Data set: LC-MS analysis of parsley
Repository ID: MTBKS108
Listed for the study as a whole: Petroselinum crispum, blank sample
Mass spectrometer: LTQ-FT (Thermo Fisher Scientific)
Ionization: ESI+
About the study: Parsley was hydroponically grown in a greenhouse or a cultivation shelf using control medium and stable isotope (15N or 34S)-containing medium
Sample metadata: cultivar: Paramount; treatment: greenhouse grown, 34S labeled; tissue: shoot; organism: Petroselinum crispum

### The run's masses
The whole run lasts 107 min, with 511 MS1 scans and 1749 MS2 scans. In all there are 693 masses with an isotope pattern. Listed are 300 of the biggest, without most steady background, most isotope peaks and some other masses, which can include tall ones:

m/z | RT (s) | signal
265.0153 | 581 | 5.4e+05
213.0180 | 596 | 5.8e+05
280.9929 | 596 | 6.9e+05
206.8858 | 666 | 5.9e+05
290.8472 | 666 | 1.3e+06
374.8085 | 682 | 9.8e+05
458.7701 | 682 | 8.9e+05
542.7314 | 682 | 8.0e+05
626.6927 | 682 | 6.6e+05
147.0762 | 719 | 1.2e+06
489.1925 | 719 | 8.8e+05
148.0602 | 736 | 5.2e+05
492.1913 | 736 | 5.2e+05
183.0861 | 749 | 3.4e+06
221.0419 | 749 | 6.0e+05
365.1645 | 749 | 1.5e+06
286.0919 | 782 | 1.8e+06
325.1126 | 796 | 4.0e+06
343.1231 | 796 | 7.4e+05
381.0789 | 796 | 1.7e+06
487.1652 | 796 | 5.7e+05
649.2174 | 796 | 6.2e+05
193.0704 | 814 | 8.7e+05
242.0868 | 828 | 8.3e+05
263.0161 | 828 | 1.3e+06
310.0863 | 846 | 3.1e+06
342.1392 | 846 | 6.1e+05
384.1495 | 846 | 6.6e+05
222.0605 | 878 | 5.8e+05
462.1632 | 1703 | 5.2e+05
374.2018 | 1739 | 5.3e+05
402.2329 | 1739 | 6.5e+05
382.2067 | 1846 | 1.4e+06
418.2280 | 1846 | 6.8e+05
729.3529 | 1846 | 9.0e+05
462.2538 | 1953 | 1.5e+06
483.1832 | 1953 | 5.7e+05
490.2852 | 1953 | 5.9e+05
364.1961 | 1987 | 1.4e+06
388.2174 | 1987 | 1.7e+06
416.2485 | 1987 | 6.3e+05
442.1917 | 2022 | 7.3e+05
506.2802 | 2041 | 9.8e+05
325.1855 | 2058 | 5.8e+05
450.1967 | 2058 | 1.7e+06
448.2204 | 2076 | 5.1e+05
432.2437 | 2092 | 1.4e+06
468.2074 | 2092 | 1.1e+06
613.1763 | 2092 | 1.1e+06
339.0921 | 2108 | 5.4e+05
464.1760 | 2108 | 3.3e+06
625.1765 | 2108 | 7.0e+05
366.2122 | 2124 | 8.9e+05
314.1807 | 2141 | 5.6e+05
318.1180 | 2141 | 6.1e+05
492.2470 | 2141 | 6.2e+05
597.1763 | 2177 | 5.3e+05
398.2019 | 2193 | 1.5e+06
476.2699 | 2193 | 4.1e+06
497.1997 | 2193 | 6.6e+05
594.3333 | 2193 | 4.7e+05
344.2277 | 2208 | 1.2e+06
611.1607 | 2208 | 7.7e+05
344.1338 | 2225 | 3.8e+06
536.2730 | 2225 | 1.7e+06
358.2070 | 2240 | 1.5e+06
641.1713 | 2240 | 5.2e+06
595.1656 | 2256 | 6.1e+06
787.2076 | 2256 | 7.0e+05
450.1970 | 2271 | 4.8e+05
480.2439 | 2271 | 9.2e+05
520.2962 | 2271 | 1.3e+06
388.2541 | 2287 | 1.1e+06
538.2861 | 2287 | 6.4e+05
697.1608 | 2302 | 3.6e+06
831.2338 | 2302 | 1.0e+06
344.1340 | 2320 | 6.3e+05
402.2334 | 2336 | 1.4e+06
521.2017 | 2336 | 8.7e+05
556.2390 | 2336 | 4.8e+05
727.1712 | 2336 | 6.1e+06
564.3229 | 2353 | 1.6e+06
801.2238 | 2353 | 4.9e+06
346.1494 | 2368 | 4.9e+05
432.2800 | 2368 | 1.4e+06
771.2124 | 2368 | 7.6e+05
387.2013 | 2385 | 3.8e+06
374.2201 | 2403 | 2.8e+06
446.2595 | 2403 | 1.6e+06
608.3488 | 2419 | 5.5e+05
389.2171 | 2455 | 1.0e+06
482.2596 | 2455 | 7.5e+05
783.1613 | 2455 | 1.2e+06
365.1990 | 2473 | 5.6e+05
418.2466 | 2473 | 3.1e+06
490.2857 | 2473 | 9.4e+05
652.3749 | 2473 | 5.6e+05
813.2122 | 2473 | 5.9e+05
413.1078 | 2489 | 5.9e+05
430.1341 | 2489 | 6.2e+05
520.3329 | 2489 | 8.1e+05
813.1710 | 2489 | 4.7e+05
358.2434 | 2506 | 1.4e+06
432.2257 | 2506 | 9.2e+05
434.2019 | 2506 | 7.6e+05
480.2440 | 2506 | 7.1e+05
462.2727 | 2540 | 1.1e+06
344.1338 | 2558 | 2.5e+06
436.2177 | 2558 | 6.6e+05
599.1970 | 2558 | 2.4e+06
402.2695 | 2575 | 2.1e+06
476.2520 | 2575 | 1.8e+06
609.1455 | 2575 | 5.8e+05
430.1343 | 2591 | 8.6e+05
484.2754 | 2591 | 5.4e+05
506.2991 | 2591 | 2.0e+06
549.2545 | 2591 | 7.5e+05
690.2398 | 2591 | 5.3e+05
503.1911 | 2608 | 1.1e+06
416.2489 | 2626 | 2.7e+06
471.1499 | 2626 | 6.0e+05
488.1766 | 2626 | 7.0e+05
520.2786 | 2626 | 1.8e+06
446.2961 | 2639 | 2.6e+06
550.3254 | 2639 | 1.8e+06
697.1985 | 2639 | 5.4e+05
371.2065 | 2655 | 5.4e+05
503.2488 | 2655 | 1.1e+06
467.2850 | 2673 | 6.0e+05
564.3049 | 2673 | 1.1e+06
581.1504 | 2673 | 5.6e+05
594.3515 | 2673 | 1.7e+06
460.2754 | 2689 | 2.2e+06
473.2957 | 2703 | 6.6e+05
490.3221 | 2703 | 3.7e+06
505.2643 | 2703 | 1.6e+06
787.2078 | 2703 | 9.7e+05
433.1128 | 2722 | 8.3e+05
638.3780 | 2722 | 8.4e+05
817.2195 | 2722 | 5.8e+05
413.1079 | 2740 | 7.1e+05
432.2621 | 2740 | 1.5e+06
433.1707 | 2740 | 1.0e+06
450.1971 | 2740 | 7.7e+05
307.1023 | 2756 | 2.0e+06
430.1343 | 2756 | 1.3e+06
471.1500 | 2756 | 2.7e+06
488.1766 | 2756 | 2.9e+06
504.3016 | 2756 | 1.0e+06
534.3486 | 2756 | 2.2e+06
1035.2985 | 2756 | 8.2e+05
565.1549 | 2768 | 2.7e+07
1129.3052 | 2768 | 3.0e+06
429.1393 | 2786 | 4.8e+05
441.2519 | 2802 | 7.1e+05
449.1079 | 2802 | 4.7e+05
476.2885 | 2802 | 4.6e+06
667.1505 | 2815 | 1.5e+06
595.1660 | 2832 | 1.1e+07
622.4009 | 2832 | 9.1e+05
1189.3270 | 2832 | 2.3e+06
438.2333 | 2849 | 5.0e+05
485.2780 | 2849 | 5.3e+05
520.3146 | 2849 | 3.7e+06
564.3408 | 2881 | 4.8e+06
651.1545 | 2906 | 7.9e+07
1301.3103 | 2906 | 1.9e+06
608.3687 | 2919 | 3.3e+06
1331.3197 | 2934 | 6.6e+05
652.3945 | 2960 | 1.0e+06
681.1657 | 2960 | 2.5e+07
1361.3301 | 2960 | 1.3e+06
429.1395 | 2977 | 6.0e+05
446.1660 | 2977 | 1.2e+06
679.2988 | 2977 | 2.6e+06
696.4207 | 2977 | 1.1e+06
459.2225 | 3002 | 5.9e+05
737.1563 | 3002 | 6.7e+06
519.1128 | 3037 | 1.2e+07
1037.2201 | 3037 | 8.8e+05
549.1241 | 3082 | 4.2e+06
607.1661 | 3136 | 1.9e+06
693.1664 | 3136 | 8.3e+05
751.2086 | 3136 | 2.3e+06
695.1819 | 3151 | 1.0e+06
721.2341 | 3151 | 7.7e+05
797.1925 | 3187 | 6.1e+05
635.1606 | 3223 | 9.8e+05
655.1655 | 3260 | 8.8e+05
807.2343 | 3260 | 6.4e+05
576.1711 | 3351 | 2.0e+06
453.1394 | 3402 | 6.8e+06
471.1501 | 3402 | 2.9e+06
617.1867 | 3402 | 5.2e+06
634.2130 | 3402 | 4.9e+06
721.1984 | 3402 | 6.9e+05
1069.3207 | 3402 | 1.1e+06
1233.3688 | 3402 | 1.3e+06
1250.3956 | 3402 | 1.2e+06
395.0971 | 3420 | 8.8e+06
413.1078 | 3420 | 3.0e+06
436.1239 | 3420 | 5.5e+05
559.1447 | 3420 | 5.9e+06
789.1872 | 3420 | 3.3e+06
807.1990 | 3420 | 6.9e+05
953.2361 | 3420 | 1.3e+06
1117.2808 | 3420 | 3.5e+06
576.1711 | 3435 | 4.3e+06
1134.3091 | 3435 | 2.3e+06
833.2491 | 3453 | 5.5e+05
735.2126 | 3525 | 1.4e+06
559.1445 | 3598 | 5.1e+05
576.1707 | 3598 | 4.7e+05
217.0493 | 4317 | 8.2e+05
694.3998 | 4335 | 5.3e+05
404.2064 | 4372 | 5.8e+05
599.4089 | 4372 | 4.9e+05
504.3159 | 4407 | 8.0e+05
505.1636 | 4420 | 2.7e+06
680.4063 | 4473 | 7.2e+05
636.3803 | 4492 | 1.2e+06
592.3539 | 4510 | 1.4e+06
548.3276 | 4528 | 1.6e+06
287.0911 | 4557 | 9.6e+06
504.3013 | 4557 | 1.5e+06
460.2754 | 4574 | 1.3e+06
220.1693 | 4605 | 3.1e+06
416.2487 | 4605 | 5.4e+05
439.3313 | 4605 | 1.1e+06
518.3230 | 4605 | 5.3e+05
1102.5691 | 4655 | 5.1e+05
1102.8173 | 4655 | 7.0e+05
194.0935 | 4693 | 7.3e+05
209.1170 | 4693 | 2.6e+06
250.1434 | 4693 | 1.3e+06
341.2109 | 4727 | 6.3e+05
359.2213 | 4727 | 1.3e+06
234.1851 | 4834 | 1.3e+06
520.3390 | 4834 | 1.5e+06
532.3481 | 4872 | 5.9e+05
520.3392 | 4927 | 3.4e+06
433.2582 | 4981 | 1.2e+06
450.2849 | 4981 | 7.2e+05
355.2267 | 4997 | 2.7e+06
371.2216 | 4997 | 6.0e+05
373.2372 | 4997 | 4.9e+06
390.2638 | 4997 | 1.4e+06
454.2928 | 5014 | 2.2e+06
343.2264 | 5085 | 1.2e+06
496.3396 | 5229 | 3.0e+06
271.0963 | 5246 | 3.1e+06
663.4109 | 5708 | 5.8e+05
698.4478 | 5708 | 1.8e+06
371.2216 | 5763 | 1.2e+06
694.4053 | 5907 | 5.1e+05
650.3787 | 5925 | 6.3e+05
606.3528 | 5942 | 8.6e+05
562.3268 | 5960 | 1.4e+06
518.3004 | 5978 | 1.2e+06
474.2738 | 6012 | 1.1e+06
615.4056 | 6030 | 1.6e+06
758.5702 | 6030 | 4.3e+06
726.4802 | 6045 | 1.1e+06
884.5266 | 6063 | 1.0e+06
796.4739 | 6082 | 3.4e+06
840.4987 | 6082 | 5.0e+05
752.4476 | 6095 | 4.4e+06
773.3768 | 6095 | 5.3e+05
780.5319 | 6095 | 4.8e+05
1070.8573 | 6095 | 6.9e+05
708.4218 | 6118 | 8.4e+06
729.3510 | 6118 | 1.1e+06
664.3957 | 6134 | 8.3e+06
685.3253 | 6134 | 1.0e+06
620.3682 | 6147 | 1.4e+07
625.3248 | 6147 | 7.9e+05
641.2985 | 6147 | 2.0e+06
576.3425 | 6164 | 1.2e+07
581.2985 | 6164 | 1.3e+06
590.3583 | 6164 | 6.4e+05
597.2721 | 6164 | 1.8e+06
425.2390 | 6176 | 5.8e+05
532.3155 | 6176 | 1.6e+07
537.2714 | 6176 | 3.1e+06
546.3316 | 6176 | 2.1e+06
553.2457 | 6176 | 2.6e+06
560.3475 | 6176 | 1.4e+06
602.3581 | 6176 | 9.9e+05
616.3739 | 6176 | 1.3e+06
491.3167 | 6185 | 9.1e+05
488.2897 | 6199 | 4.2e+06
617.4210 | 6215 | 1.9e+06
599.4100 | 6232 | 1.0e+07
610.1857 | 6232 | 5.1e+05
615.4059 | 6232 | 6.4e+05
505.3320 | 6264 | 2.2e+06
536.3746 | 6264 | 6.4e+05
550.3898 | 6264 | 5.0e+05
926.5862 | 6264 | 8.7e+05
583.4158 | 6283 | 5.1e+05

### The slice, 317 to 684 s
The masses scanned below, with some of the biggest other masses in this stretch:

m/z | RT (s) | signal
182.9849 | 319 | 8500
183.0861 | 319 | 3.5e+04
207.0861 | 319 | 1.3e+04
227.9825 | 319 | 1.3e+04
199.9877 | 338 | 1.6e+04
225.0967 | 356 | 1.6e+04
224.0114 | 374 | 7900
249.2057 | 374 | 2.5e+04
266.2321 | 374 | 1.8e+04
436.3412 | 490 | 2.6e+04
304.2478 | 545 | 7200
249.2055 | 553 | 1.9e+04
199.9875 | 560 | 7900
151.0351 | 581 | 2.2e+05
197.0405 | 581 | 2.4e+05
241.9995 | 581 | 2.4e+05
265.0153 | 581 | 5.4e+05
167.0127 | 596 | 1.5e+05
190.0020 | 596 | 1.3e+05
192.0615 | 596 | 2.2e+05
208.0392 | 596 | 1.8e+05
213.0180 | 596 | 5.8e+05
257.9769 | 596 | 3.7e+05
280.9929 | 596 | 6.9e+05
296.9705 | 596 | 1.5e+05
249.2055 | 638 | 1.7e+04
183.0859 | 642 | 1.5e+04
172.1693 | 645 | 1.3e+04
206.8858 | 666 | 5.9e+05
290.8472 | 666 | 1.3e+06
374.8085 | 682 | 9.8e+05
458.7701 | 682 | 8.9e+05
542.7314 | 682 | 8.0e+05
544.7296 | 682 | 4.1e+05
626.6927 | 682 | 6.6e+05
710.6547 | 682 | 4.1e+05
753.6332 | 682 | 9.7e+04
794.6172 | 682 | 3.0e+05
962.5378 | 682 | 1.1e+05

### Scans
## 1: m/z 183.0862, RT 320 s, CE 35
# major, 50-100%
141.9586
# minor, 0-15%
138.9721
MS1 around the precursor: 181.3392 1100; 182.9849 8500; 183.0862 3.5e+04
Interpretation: Ion formula probably C6H15O6+. Some main peaks are unassigned, so the spectrum may be mixed.

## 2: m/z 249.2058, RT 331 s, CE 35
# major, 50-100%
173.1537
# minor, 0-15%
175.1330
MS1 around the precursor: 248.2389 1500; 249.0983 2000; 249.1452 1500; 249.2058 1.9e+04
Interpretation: C13H29O4+; most likely C13H28O4 as [M+H]+. No structure assigned. Class: Organooxygen compounds.
Peaks: m/z 175.1330 C9H19O3+ (loss of C4H10O) | m/z 173.1537 C10H21O2+ (loss of C3H8O2)

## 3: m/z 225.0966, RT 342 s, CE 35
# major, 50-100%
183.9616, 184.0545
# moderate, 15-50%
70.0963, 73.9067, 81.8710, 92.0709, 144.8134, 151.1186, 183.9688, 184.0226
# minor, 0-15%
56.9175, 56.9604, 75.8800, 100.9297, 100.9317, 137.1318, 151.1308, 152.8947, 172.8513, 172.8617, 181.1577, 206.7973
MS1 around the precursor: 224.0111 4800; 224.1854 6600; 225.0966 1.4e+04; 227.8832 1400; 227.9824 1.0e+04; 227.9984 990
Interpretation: Ion formula probably C8H17O7+. This ion alone may not settle the call. Some main peaks are unassigned, so the spectrum may be mixed.

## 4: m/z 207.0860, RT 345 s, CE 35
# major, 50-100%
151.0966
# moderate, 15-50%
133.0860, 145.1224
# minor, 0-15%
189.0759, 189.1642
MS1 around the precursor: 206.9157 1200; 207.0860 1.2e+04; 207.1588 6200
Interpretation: C8H15O6+; most likely C8H14O6 as [M+H]+. No structure assigned.
Peaks: m/z 189.0759 C8H13O5+ (loss of H2O) | m/z 151.0966 C6H15O4+ (loss of C2O2) | m/z 133.0860 C6H13O3+ (loss of C2H2O3)

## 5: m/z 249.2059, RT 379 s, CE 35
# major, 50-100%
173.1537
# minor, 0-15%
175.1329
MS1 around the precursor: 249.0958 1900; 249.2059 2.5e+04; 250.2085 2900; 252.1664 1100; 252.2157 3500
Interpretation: C13H29O4+; most likely C13H28O4 as [M+H]+. No structure assigned. Class: Organooxygen compounds.
Peaks: m/z 175.1329 C9H19O3+ (loss of C4H10O) | m/z 173.1537 C10H21O2+ (loss of C3H8O2)

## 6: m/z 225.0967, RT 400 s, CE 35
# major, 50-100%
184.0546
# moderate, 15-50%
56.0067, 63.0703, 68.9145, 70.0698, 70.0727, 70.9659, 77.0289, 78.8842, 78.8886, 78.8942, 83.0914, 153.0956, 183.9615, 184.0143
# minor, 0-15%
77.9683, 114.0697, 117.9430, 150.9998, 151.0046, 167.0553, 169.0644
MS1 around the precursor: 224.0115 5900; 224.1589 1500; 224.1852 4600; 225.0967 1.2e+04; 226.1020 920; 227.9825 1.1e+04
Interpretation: Ion formula probably C8H17O7+. This ion alone may not settle the call. Some main peaks are unassigned, so the spectrum may be mixed.

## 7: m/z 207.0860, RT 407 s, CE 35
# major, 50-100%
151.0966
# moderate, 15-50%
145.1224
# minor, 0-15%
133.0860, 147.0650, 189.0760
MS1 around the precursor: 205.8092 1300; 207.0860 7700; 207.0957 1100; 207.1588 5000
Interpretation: C8H15O6+; most likely C8H14O6 as [M+H]+. No structure assigned.
Peaks: m/z 189.0760 C8H13O5+ (loss of H2O) | m/z 151.0966 C6H15O4+ (loss of C2O2) | m/z 147.0650 C6H11O4+ (loss of C2H4O2) | m/z 133.0860 C6H13O3+ (loss of C2H2O3)

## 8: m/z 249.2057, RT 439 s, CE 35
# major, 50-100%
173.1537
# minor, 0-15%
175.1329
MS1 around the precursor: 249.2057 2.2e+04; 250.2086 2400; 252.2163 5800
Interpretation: C13H29O4+; most likely C13H28O4 as [M+H]+. No structure assigned. Class: Organooxygen compounds.
Peaks: m/z 175.1329 C9H19O3+ (loss of C4H10O) | m/z 173.1537 C10H21O2+ (loss of C3H8O2)

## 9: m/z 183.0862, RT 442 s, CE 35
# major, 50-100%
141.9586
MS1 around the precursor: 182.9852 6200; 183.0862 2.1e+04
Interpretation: Composition C6H15O6+; not identified further. Some main peaks are unassigned, so the spectrum may be mixed.

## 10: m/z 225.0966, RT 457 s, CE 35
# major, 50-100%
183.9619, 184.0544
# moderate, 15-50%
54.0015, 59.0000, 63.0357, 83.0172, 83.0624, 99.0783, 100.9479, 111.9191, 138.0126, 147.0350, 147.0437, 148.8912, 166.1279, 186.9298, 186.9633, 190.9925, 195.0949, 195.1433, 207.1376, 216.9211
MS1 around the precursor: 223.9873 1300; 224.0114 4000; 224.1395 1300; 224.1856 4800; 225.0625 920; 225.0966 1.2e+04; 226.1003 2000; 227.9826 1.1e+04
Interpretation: Ion formula probably C8H17O7+. This ion alone may not settle the call. Some main peaks are unassigned, so the spectrum may be mixed.

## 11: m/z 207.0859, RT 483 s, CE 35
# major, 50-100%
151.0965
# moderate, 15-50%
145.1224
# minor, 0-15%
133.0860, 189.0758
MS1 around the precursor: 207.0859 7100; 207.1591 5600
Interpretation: C8H15O6+; most likely C8H14O6 as [M+H]+. No structure assigned.
Peaks: m/z 189.0758 C8H13O5+ (loss of H2O) | m/z 151.0965 C6H15O4+ (loss of C2O2) | m/z 133.0860 C6H13O3+ (loss of C2H2O3)

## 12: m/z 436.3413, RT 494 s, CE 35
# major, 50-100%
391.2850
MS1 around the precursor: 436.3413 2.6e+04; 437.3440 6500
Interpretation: Ion formula probably C26H46NO4+.
Peaks: m/z 391.2850 C24H39O4+ (loss of C2H7N)

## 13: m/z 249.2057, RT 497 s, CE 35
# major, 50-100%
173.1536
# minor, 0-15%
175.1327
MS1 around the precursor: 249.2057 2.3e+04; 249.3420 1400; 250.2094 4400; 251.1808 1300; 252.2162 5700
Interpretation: C13H29O4+; most likely C13H28O4 as [M+H]+. No structure assigned. Class: Organooxygen compounds.
Peaks: m/z 175.1327 C9H19O3+ (loss of C4H10O) | m/z 173.1536 C10H21O2+ (loss of C3H8O2)

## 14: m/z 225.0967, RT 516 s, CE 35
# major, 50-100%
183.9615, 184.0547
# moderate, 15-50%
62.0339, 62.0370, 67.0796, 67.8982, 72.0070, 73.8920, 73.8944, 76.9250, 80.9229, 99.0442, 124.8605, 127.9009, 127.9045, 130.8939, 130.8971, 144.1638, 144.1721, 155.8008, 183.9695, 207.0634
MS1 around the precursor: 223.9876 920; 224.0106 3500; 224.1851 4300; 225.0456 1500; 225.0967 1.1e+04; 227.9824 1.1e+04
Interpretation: Ion formula probably C8H17O7+. This ion alone may not settle the call. Some main peaks are unassigned, so the spectrum may be mixed.

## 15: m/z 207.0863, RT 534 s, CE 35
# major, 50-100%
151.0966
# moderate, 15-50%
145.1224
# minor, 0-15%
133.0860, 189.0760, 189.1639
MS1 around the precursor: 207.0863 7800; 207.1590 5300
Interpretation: C8H15O6+; most likely C8H14O6 as [M+H]+. No structure assigned.
Peaks: m/z 189.0760 C8H13O5+ (loss of H2O) | m/z 151.0966 C6H15O4+ (loss of C2O2) | m/z 133.0860 C6H13O3+ (loss of C2H2O3)

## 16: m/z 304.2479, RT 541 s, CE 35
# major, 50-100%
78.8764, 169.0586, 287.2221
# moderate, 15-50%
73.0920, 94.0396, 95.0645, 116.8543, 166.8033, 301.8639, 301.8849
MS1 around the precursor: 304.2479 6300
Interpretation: Ion formula probably C16H34NO4+. Some main peaks are unassigned, so the spectrum may be mixed.

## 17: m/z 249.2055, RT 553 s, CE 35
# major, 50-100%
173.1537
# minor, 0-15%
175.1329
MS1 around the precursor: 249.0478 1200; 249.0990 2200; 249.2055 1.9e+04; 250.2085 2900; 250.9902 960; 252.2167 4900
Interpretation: C13H29O4+; most likely C13H28O4 as [M+H]+. No structure assigned. Class: Organooxygen compounds.
Peaks: m/z 175.1329 C9H19O3+ (loss of C4H10O) | m/z 173.1537 C10H21O2+ (loss of C3H8O2)

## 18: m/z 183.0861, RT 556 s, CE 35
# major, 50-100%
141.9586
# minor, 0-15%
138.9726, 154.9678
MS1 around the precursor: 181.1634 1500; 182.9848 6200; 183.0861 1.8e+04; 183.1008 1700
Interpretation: Ion formula probably C6H15O6+. Some main peaks are unassigned, so the spectrum may be mixed.

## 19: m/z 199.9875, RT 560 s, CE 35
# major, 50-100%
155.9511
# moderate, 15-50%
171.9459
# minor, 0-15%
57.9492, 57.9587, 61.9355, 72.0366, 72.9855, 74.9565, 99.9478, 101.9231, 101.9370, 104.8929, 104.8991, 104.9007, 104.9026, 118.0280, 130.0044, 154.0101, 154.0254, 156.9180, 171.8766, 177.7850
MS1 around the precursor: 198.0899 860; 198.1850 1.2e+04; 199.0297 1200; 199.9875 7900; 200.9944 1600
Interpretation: Likely inorganic or metal-containing ion.

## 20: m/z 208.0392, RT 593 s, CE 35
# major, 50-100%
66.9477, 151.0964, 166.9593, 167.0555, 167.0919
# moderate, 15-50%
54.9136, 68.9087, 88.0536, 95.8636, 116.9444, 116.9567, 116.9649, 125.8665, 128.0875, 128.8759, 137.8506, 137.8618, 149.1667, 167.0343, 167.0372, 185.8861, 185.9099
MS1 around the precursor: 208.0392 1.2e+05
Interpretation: Likely inorganic or metal-containing ion.

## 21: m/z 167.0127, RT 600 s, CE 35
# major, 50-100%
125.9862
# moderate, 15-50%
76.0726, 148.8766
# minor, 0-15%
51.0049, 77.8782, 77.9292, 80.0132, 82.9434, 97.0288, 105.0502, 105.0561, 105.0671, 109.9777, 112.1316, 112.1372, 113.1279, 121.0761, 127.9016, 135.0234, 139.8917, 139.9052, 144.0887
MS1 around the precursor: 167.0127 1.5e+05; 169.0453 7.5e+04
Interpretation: No formula scored well. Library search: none.

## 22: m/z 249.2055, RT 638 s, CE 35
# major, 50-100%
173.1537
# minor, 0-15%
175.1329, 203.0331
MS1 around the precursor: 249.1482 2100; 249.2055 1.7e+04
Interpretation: Ranked ion formulas (unconfirmed): C13H29O4+ 0.63. The first would be C13H28O4 as [M+H]+. If C13H29O4+: fragment formulas: 175.1329 C9H19O3+, 173.1537 C10H21O2+. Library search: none.

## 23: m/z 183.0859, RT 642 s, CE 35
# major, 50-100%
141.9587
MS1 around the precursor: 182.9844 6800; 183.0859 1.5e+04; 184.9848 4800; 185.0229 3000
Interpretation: Composition C6H15O6+; not identified further. Some main peaks are unassigned, so the spectrum may be mixed.

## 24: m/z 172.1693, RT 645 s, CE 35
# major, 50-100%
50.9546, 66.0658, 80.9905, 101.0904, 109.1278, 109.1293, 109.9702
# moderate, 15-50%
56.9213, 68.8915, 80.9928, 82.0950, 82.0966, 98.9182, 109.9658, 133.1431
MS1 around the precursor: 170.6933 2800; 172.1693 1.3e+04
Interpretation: Ion formula probably C10H22NO+. Some main peaks are unassigned, so the spectrum may be mixed.

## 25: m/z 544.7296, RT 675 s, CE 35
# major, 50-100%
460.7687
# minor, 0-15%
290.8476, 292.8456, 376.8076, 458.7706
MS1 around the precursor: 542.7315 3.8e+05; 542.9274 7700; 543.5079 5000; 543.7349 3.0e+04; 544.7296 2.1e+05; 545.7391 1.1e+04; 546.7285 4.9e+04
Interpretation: Likely inorganic or metal-containing ion.

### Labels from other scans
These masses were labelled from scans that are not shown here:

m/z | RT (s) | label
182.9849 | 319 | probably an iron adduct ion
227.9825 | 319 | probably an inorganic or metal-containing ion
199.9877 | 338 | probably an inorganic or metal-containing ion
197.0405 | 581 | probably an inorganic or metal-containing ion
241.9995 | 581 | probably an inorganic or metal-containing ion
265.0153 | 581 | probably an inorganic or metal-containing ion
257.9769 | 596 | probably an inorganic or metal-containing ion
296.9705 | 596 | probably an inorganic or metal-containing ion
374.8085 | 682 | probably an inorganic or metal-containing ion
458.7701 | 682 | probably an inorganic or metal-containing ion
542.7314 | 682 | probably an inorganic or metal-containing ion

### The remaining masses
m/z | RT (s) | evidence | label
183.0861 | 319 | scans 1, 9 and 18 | tentatively C6H15O6+ (the spectrum may be mixed)
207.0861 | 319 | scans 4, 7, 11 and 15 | probably C8H14O6 [M+H]+
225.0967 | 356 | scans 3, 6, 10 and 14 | tentatively C8H17O7+ (the spectrum may be mixed)
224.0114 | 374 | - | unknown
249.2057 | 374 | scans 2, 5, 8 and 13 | probably C13H28O4 [M+H]+
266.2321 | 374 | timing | probably [M+NH4]+ of the molecule that gives 249.2057 (C13H28O4)
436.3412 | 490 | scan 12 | tentatively C26H46NO4+
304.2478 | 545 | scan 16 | tentatively C16H34NO4+ (the spectrum may be mixed)
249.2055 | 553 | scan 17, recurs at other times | probably C13H28O4 [M+H]+ (perhaps background, or a peak's tail)
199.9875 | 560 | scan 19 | probably an inorganic or metal-containing ion
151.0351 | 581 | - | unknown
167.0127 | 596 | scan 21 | unknown
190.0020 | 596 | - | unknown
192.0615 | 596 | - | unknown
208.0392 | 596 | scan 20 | probably an inorganic or metal-containing ion
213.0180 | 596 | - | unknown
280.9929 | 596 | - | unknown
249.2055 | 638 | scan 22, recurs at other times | unknown (perhaps background, or a peak's tail)
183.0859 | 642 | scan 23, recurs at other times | probably C6H15O6+ (the spectrum may be mixed) (perhaps background, or a peak's tail)
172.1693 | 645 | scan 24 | tentatively C10H22NO+ (the spectrum may be mixed)
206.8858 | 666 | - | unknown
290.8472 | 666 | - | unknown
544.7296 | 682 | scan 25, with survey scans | probably an isotope peak of 542.7314
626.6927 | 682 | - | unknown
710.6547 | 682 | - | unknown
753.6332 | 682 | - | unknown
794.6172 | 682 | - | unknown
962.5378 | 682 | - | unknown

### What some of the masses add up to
- At 374 s, 2 masses probably come from one molecule, C13H28O4: 249.2057 [M+H]+ and 266.2321 [M+NH4]+.